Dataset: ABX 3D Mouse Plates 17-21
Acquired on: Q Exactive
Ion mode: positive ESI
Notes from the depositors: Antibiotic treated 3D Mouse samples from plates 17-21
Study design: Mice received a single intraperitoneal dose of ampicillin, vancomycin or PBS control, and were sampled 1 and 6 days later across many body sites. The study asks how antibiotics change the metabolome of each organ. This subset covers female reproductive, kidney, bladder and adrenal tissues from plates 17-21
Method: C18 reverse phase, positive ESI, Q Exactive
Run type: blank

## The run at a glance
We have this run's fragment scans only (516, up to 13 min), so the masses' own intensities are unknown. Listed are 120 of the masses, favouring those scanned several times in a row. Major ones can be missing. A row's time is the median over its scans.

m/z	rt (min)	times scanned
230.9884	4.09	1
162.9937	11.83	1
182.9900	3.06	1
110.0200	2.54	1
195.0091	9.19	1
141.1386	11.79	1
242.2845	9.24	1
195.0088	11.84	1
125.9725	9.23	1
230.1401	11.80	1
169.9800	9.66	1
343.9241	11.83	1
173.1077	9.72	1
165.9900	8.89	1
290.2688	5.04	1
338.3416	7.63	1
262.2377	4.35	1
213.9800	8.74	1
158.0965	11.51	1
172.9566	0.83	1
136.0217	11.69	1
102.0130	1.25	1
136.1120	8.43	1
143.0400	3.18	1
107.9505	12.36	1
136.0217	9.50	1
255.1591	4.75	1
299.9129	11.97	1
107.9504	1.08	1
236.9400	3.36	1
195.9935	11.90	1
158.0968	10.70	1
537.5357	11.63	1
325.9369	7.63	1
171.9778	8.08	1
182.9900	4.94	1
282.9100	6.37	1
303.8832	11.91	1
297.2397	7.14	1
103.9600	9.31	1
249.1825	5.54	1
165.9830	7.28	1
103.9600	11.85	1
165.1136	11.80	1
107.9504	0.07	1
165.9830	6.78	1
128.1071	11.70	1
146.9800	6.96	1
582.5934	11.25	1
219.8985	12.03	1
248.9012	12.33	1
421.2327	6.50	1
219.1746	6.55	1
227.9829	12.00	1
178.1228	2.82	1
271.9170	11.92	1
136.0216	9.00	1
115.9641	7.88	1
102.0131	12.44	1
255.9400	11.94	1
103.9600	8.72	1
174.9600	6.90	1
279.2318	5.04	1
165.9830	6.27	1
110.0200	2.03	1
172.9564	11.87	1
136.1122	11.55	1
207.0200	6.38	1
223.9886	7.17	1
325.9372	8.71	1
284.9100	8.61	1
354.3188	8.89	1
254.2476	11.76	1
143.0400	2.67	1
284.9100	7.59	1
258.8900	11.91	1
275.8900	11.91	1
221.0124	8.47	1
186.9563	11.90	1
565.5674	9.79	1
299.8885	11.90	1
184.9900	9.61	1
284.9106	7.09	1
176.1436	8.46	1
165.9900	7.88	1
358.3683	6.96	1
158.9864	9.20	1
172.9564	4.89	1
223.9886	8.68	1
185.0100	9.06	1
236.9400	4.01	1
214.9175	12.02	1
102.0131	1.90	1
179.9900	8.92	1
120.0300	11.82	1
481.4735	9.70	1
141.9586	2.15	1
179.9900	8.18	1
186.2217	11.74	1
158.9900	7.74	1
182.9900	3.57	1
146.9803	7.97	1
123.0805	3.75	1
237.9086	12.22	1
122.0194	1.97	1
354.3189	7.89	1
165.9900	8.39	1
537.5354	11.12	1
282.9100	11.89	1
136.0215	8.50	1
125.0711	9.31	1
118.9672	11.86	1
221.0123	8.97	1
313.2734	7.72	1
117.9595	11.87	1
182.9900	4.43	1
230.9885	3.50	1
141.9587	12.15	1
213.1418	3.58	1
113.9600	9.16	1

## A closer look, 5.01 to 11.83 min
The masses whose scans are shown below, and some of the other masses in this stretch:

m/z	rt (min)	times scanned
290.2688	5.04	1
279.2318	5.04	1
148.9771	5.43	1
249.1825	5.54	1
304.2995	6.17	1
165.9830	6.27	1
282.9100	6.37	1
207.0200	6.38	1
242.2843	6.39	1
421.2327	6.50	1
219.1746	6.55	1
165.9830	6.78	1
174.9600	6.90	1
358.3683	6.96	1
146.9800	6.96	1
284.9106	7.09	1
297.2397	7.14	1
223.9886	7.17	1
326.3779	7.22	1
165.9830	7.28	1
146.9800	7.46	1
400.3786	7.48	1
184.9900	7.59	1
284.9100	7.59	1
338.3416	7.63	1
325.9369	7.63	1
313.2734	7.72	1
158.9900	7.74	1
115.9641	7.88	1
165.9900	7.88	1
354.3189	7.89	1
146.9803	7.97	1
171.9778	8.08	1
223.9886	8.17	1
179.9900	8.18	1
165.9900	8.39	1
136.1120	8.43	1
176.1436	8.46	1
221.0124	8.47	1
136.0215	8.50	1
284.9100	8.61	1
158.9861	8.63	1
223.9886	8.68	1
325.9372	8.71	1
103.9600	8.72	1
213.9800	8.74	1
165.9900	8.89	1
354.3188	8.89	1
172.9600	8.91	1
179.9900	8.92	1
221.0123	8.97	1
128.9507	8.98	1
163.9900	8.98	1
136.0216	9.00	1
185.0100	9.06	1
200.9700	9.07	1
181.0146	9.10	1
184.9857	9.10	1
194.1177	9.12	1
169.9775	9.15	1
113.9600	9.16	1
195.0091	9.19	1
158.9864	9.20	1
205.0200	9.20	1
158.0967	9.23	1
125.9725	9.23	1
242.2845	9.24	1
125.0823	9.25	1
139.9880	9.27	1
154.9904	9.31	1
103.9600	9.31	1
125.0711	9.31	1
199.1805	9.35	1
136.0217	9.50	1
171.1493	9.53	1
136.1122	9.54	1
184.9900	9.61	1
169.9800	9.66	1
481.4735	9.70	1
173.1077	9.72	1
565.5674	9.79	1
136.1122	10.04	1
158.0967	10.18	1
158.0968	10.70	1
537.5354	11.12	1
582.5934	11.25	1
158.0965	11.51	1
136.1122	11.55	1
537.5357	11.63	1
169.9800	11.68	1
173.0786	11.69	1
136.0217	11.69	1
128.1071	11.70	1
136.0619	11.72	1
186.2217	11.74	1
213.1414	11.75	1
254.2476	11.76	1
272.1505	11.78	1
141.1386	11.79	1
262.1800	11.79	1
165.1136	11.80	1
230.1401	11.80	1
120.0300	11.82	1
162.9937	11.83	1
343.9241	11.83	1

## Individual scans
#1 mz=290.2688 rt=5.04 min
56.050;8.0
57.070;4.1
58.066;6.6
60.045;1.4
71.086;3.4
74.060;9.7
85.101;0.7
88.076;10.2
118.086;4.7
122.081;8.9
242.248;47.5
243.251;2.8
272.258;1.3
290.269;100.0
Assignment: C16H36NO3+; most likely C16H35NO3 as [M+H]+. No structure assigned. Class: Organonitrogen compounds.
Candidates for C16H35NO3 [M+H]+, with the chance of each: N,N-bis(2-hydroxyethyl)dodecan-1-amine oxide, CCCCCCCCCCCC[N+]([O-])(CCO)CCO 0.49; not listed 0.51
Assigned peaks: m/z 290.269 C16H36NO3+ precursor; m/z 242.248 C15H32NO+ (CH4O2 lost); m/z 122.081 C4H12NO3+ (C12H24 lost); m/z 118.086 C5H12NO2+ (C11H24O lost); m/z 88.076 C4H10NO+; m/z 74.060 C3H8NO+; m/z 71.086 C5H11+; m/z 58.066 C3H8N+; m/z 57.070 C4H9+; m/z 56.050 C3H6N+

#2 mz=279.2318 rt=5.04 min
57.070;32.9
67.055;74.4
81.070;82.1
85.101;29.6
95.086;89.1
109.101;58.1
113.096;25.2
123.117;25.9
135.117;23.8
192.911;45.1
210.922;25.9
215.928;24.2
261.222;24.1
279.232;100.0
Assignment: The ion is C18H31O2+. Class: Fatty Acyls.
Assigned peaks: m/z 279.232 C18H31O2+ precursor; m/z 261.222 C18H29O+ (H2O lost); m/z 135.117 C10H15+ (C8H16O2 lost); m/z 123.117 C9H15+ (C9H16O2 lost); m/z 113.096 C7H13O+ (C11H18O lost); m/z 109.101 C8H13+ (C10H18O2 lost); m/z 95.086 C7H11+ (C11H20O2 lost); m/z 85.101 C6H13+ (C12H18O2 lost); m/z 81.070 C6H9+ (C12H22O2 lost); m/z 67.055 C5H7+; m/z 57.070 C4H9+

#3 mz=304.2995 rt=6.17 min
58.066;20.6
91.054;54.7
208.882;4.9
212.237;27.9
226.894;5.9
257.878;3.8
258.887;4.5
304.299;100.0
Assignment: [M]+ of C21H38N: Benzododecinium, CCCCCCCCCCCC[N+](C)(C)Cc1ccccc1, or an isomer much like it. Class: Benzene and substituted derivatives.
Assigned peaks: m/z 304.299 C21H38N+ precursor; m/z 212.237 C14H30N+ (C7H8 lost); m/z 91.054 C7H7+; m/z 58.066 C3H8N+

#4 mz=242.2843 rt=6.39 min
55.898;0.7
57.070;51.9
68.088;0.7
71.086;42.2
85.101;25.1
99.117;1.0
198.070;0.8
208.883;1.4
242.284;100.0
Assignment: The ion is C16H36N+. Class: Organonitrogen compounds.
Assigned peaks: m/z 242.284 C16H36N+ precursor; m/z 85.101 C6H13+ (C10H23N lost); m/z 71.086 C5H11+ (C11H25N lost); m/z 57.070 C4H9+ (C12H27N lost)

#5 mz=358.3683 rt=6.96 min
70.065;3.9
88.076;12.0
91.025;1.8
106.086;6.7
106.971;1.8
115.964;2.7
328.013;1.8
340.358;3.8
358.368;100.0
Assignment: The ion is C22H48NO2+.
Assigned peaks: m/z 358.368 C22H48NO2+ precursor; m/z 340.358 C22H46NO+ (H2O lost)

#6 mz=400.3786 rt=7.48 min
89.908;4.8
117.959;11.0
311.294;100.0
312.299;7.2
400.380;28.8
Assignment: The ion is C24H50NO3+.
Candidates for C24H50NO3 [M]+, with the chance of each: 2-hydroxyethyl-dimethyl-(2-octadecanoyloxyethyl)azanium, CCCCCCCCCCCCCCCCCC(=O)OCC[N+](C)(C)CCO 0.40; not listed 0.60
Assigned peaks: m/z 400.380 C24H50NO3+ precursor; m/z 311.294 C20H39O2+ (C4H11NO lost)

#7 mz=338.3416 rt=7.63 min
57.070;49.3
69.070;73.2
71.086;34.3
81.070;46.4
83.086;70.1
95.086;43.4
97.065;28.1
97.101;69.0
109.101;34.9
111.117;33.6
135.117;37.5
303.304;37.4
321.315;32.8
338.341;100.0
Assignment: [M+H]+ of FA 22:1 amide, C22H43NO; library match, given at the level the spectrum supports.
Assigned peaks: m/z 338.341 C22H44NO+ precursor; m/z 321.315 C22H41O+ (NH3 lost); m/z 303.304 C22H39+ (H2O + NH3 lost); m/z 135.117 C10H15+; m/z 111.117 C8H15+; m/z 109.101 C8H13+; m/z 97.101 C7H13+; m/z 97.065 C6H9O+; m/z 95.086 C7H11+; m/z 83.086 C6H11+; m/z 81.070 C6H9+; m/z 71.086 C5H11+; m/z 69.070 C5H9+; m/z 57.070 C4H9+

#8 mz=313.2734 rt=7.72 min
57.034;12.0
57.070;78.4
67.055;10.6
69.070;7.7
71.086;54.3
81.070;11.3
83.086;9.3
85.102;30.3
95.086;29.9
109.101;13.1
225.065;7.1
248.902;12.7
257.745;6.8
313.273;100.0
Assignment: The ion is C19H37O3+. Class: Glycerolipids.
Assigned peaks: m/z 313.273 C19H37O3+ precursor; m/z 109.101 C8H13+; m/z 95.086 C7H11+; m/z 85.102 C6H13+; m/z 83.086 C6H11+; m/z 81.070 C6H9+; m/z 71.086 C5H11+; m/z 69.070 C5H9+; m/z 67.055 C5H7+; m/z 57.070 C4H9+; m/z 57.034 C3H5O+

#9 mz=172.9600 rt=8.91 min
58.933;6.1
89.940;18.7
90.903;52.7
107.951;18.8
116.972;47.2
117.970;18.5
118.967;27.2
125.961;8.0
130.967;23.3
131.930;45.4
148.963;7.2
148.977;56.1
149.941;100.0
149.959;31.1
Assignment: Likely inorganic or metal-containing ion.

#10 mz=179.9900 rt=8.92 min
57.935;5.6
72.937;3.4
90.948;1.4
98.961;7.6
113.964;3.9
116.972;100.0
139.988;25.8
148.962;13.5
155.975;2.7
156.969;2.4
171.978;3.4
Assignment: Likely inorganic or metal-containing ion.

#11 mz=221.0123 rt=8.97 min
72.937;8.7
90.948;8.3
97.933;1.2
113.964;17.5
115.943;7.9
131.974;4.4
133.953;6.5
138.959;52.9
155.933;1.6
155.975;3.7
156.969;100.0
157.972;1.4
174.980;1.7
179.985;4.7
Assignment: Likely inorganic or metal-containing ion.

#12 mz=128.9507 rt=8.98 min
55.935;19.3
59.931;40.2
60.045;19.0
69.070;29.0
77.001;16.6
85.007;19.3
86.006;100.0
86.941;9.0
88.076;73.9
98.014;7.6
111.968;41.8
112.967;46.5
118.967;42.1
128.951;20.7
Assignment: Likely inorganic or metal-containing ion. This scan alone may not settle the call.

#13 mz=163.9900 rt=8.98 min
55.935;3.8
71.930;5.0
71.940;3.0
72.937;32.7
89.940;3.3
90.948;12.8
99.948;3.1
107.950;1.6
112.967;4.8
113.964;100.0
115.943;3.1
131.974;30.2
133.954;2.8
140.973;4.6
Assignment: Likely inorganic or metal-containing ion.

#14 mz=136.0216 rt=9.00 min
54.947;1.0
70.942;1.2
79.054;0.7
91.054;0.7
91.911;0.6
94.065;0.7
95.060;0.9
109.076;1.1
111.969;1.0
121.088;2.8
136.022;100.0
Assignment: The ion is C7H6NS+. This scan alone may not settle the call.

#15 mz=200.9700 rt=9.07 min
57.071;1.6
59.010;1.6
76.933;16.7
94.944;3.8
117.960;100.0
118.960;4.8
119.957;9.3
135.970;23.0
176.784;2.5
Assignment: Likely inorganic or metal-containing ion.

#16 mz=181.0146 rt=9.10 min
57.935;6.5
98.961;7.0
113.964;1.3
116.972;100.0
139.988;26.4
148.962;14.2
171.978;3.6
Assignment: Likely inorganic or metal-containing ion.

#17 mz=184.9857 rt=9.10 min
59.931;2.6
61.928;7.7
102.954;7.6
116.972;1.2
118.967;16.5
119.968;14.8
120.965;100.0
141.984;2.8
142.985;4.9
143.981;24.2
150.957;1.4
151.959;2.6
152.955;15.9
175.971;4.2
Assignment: Likely inorganic or metal-containing ion.

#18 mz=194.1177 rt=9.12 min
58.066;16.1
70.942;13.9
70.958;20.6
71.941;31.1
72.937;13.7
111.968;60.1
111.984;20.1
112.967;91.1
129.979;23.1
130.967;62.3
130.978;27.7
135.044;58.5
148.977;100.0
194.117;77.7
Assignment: Ion formula probably C11H16NO2+. Some main peaks are unassigned, so the spectrum may be mixed.

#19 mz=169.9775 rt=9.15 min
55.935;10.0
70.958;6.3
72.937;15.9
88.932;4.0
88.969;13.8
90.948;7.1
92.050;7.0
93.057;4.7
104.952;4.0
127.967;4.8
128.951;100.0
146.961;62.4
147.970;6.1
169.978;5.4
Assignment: Likely inorganic or metal-containing ion.

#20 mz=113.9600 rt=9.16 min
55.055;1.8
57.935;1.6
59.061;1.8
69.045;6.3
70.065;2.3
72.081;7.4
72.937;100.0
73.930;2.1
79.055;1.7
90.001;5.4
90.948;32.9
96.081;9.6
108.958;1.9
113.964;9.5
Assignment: Likely inorganic or metal-containing ion.

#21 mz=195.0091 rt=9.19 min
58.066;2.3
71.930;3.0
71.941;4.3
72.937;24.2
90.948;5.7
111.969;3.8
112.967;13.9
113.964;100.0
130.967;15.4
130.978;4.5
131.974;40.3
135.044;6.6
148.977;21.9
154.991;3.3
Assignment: Likely inorganic or metal-containing ion.

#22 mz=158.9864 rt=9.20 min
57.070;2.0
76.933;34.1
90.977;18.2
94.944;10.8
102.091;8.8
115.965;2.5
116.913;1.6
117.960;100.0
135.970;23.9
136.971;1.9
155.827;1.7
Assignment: Likely inorganic or metal-containing ion.

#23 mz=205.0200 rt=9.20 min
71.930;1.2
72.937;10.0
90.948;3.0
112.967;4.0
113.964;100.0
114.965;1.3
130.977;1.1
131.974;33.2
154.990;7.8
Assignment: Likely inorganic or metal-containing ion.

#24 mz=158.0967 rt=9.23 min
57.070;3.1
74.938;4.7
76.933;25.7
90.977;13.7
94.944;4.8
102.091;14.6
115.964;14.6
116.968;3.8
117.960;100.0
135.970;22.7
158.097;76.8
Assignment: Likely inorganic or metal-containing ion.

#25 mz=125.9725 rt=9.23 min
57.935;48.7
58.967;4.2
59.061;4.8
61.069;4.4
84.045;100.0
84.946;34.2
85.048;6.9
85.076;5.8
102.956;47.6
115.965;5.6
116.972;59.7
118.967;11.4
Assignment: Likely inorganic or metal-containing ion.

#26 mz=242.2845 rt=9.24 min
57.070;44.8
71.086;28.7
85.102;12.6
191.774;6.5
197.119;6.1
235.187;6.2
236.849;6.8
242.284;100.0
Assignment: The ion is C16H36N+. Class: Organonitrogen compounds.
Assigned peaks: m/z 242.284 C16H36N+ precursor; m/z 85.102 C6H13+ (C10H23N lost); m/z 71.086 C5H11+ (C11H25N lost); m/z 57.070 C4H9+ (C12H27N lost)

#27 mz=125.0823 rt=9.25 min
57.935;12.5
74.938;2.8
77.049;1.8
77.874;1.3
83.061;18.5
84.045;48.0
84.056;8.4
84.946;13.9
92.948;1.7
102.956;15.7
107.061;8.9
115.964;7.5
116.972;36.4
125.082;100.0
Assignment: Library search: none. No formula scored well.

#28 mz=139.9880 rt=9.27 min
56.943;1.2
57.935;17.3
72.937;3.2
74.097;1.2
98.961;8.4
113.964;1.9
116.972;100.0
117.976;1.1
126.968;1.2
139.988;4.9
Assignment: Likely inorganic or metal-containing ion.

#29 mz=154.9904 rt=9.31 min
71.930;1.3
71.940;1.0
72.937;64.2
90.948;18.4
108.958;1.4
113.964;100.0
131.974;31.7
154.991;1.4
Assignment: Likely inorganic or metal-containing ion.

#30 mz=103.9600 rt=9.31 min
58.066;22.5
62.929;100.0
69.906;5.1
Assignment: Likely inorganic or metal-containing ion. This scan alone may not settle the call.

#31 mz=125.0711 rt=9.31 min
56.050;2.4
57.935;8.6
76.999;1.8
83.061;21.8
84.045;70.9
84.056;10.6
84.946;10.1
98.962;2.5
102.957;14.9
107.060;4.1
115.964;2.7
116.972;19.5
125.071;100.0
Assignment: The ion is C6H9N2O+.
Assigned peaks: m/z 125.071 C6H9N2O+ precursor; m/z 107.060 C6H7N2+ (H2O lost); m/z 84.045 C4H6NO+ (C2H3N lost); m/z 83.061 C4H7N2+ (C2H2O lost)

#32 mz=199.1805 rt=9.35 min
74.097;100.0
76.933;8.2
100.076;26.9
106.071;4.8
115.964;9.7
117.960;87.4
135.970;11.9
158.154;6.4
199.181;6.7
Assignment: C11H23N2O+; most likely C11H22N2O as [M+H]+. No structure assigned. Class: Organic carbonic acids and derivatives.
Candidates for C11H22N2O [M+H]+, with the chance of each: 3-cyclohexyl-1,1-diethylurea, CCN(CC)C(=O)NC1CCCCC1 0.49; not listed 0.51
Assigned peaks: m/z 199.181 C11H23N2O+ precursor; m/z 158.154 C9H20NO+ (C2H3N lost); m/z 100.076 C5H10NO+ (C6H13N lost); m/z 74.097 C4H12N+ (C7H11NO lost)

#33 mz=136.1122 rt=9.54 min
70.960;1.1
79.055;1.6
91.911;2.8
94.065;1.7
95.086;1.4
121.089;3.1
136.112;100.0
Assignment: The ion is C9H14N+.
Assigned peaks: m/z 136.112 C9H14N+ precursor; m/z 121.089 C8H11N+•; m/z 95.086 C7H11+ (C2H3N lost); m/z 94.065 C6H8N+ (C3H6 lost); m/z 79.055 C6H7+ (C3H7N lost)

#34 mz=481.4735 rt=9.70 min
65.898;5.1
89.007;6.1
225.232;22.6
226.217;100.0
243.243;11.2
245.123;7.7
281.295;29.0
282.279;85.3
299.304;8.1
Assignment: C30H61N2O2+; most likely C30H60N2O2 as [M+H]+. No structure assigned.
Candidates for C30H60N2O2 [M+H]+, with the chance of each: CCCCCCCCCCCCCCCC(=O)NCCNC(=O)CCCCCCCCCCC (in silico) 0.18; not listed 0.82
Assigned peaks: m/z 299.304 C18H39N2O+ (C12H22O lost); m/z 282.279 C18H36NO+ (C12H25NO lost); m/z 281.295 C18H37N2+; m/z 243.243 C14H31N2O+; m/z 226.217 C14H28NO+; m/z 225.232 C14H29N2+

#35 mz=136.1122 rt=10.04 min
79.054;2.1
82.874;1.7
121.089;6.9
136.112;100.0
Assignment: The ion is C9H14N+.
Assigned peaks: m/z 136.112 C9H14N+ precursor; m/z 121.089 C8H11N+•; m/z 79.054 C6H7+ (C3H7N lost)

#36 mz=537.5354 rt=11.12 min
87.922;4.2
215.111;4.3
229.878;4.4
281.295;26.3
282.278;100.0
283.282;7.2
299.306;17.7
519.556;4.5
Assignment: C34H69N2O2+; most likely C34H68N2O2 as [M+H]+. No structure assigned. Class: Fatty Acyls.
Candidates for C34H68N2O2 [M+H]+, with the chance of each: N-[2-(hexadecanoylamino)ethyl]hexadecanamide, CCCCCCCCCCCCCCCC(=O)NCCNC(=O)CCCCCCCCCCCCCCC 0.58; not listed 0.42
Assigned peaks: m/z 299.306 C18H39N2O+; m/z 282.278 C18H36NO+; m/z 281.295 C18H37N2+

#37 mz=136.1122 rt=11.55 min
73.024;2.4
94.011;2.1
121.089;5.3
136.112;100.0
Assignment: The ion is C9H14N+.
Assigned peaks: m/z 136.112 C9H14N+ precursor; m/z 121.089 C8H11N+•

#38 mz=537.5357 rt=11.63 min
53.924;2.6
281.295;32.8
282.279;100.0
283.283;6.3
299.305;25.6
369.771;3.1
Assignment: C34H69N2O2+; most likely C34H68N2O2 as [M+H]+. No structure assigned. Class: Fatty Acyls.
Candidates for C34H68N2O2 [M+H]+, with the chance of each: N-[2-(hexadecanoylamino)ethyl]hexadecanamide, CCCCCCCCCCCCCCCC(=O)NCCNC(=O)CCCCCCCCCCCCCCC 0.58; not listed 0.42
Assigned peaks: m/z 299.305 C18H39N2O+; m/z 282.279 C18H36NO+; m/z 281.295 C18H37N2+

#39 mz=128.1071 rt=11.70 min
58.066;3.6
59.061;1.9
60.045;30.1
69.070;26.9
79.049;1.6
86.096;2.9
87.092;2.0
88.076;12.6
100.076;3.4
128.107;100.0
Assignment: The ion is C7H14NO+.
Candidates for C7H13NO [M+H]+, with the chance of each: N-cyclopentylacetamide, CC(=O)NC1CCCC1 0.17; 2,4,4-trimethyl-5,6-dihydro-1,3-oxazine, CC1=NC(C)(C)CCO1 0.04; not listed 0.79
Assigned peaks: m/z 128.107 C7H14NO+ precursor; m/z 100.076 C5H10NO+ (C2H4 lost); m/z 88.076 C4H10NO+ (C3H4 lost); m/z 86.096 C5H12N+ (C2H2O lost); m/z 69.070 C5H9+ (C2H5NO lost); m/z 60.045 C2H6NO+ (C5H8 lost); m/z 58.066 C3H8N+ (C4H6O lost)

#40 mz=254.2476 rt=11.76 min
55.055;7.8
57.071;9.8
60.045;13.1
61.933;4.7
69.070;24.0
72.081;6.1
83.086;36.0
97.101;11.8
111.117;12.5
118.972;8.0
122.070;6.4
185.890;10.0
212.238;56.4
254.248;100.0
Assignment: The ion is C16H32NO+.
Assigned peaks: m/z 254.248 C16H32NO+ precursor; m/z 212.238 C14H30N+ (C2H2O lost); m/z 111.117 C8H15+ (C8H17NO lost); m/z 97.101 C7H13+ (C9H19NO lost); m/z 83.086 C6H11+ (C10H21NO lost); m/z 72.081 C4H10N+ (C12H22O lost); m/z 69.070 C5H9+ (C11H23NO lost); m/z 60.045 C2H6NO+ (C14H26 lost); m/z 57.071 C4H9+ (C12H23NO lost); m/z 55.055 C4H7+ (C12H25NO lost)

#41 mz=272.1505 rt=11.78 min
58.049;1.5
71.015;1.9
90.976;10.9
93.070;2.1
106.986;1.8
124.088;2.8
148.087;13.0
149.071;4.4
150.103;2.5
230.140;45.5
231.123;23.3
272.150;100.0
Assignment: The ion is C14H18N5O+. Another ion of the same compound would help confirm this.
Assigned peaks: m/z 272.150 C14H18N5O+ precursor; m/z 231.123 C12H15N4O+ (C2H3N lost); m/z 230.140 C12H16N5+ (C2H2O lost); m/z 150.103 C8H12N3+ (C6H6N2O lost); m/z 149.071 C8H9N2O+ (C6H9N3 lost); m/z 148.087 C8H10N3+ (C6H8N2O lost); m/z 124.088 C6H10N3+ (C8H8N2O lost); m/z 93.070 C7H9+ (C7H9N5O lost)

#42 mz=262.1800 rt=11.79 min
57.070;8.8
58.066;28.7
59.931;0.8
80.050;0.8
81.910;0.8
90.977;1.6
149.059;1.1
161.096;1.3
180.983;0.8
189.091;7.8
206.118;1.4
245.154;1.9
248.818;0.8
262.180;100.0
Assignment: The ion is C16H24NO2+.
Assigned peaks: m/z 262.180 C16H24NO2+ precursor; m/z 245.154 C16H21O2+ (NH3 lost); m/z 206.118 C12H16NO2+ (C4H8 lost); m/z 189.091 C12H13O2+ (C4H11N lost); m/z 161.096 C11H13O+ (C5H11NO lost); m/z 58.066 C3H8N+; m/z 57.070 C4H9+

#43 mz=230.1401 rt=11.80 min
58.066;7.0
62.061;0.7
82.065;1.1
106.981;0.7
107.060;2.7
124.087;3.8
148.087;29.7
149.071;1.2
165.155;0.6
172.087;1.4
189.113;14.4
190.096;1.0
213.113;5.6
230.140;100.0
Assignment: The ion is C12H16N5+. Class: Diazines.
Assigned peaks: m/z 230.140 C12H16N5+ precursor; m/z 213.113 C12H13N4+ (NH3 lost); m/z 189.113 C10H13N4+ (C2H3N lost); m/z 172.087 C10H10N3+ (C2H6N2 lost); m/z 148.087 C8H10N3+ (C4H6N2 lost); m/z 124.087 C6H10N3+ (C6H6N2 lost); m/z 107.060 C6H7N2+ (C6H9N3 lost); m/z 58.066 C3H8N+ (C9H8N4 lost)

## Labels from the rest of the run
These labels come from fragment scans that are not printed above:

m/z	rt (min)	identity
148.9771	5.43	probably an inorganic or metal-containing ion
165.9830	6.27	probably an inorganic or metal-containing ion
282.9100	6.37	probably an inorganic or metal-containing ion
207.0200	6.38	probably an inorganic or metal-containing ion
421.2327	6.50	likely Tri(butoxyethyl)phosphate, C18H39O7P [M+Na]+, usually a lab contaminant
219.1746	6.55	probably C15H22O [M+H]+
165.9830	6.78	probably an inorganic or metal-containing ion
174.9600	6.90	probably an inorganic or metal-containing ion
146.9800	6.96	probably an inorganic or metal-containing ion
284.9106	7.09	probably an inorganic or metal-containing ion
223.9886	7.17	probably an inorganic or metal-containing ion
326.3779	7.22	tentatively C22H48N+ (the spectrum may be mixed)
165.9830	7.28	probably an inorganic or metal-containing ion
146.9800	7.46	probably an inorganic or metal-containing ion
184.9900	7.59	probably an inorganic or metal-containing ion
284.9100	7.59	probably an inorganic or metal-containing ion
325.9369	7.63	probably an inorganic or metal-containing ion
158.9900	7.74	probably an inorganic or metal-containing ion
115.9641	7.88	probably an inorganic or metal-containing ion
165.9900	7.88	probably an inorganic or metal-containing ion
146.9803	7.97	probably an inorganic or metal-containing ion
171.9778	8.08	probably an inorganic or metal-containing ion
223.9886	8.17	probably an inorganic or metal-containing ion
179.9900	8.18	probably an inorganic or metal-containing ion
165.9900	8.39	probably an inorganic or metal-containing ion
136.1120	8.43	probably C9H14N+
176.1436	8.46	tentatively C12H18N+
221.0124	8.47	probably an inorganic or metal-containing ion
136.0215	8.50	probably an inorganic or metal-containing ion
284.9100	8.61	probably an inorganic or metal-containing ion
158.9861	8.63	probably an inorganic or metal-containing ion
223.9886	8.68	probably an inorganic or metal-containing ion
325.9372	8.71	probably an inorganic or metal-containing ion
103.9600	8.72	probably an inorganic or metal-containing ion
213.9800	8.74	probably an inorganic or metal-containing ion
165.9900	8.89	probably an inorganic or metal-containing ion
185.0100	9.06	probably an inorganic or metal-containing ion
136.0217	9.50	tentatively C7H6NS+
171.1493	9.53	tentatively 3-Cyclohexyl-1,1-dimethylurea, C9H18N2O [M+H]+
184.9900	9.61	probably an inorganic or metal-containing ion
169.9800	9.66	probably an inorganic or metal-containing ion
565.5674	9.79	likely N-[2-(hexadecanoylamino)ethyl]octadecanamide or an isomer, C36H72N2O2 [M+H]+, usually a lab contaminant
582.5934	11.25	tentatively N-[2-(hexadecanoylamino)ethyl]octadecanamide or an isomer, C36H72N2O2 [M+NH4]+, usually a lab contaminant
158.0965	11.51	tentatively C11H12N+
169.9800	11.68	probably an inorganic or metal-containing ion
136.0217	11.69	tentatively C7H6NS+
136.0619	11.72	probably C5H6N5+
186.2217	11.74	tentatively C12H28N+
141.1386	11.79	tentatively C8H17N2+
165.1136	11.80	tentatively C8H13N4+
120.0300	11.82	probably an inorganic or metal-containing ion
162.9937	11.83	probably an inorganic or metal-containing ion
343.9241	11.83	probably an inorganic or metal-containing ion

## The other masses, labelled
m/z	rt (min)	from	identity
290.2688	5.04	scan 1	probably C16H35NO3 [M+H]+
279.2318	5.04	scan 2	C18H31O2+
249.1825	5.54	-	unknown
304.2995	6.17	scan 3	Benzododecinium or an isomer, C21H38N [M]+, usually a lab contaminant
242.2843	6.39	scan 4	C16H36N+
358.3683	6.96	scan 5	C22H48NO2+
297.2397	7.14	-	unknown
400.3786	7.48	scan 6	C24H50NO3+
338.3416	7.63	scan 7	putatively FA 22:1 amide, C22H43NO [M+H]+, usually a lab contaminant
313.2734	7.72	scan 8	C19H37O3+
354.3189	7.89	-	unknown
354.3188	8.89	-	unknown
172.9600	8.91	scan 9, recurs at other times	probably an inorganic or metal-containing ion (perhaps background, or a peak's tail)
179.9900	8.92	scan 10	probably an inorganic or metal-containing ion
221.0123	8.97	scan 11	probably an inorganic or metal-containing ion
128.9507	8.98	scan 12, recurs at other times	probably an inorganic or metal-containing ion (perhaps background, or a peak's tail)
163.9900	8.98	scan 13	probably an inorganic or metal-containing ion
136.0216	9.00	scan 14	probably C7H6NS+
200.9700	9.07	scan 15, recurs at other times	probably an inorganic or metal-containing ion (perhaps background, or a peak's tail)
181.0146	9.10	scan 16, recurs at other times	probably an inorganic or metal-containing ion (perhaps background, or a peak's tail)
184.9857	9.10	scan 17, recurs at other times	probably an inorganic or metal-containing ion (perhaps background, or a peak's tail)
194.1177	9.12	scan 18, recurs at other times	tentatively C11H16NO2+ (the spectrum may be mixed) (perhaps background, or a peak's tail)
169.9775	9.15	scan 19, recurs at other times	probably an inorganic or metal-containing ion (perhaps background, or a peak's tail)
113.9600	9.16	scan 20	probably an inorganic or metal-containing ion
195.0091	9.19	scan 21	probably an inorganic or metal-containing ion
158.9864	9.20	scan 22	probably an inorganic or metal-containing ion
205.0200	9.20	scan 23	probably an inorganic or metal-containing ion
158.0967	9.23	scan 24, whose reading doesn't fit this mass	unknown
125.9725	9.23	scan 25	probably an inorganic or metal-containing ion
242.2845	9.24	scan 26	C16H36N+
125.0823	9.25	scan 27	unknown
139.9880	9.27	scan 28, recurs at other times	probably an inorganic or metal-containing ion (perhaps background, or a peak's tail)
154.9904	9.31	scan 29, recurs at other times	probably an inorganic or metal-containing ion (perhaps background, or a peak's tail)
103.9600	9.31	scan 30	probably an inorganic or metal-containing ion
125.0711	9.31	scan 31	C6H9N2O+
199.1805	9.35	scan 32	probably C11H22N2O [M+H]+
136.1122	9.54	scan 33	C9H14N+
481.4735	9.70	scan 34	probably C30H60N2O2 [M+H]+
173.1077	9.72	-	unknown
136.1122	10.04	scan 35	C9H14N+
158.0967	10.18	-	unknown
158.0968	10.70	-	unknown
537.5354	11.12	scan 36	probably C34H68N2O2 [M+H]+
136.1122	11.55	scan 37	C9H14N+
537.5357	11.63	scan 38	probably C34H68N2O2 [M+H]+
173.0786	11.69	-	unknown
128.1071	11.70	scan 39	C7H14NO+
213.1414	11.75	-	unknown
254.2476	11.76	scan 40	C16H32NO+
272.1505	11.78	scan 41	probably C14H18N5O+
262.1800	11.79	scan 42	C16H24NO2+
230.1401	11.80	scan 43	C12H16N5+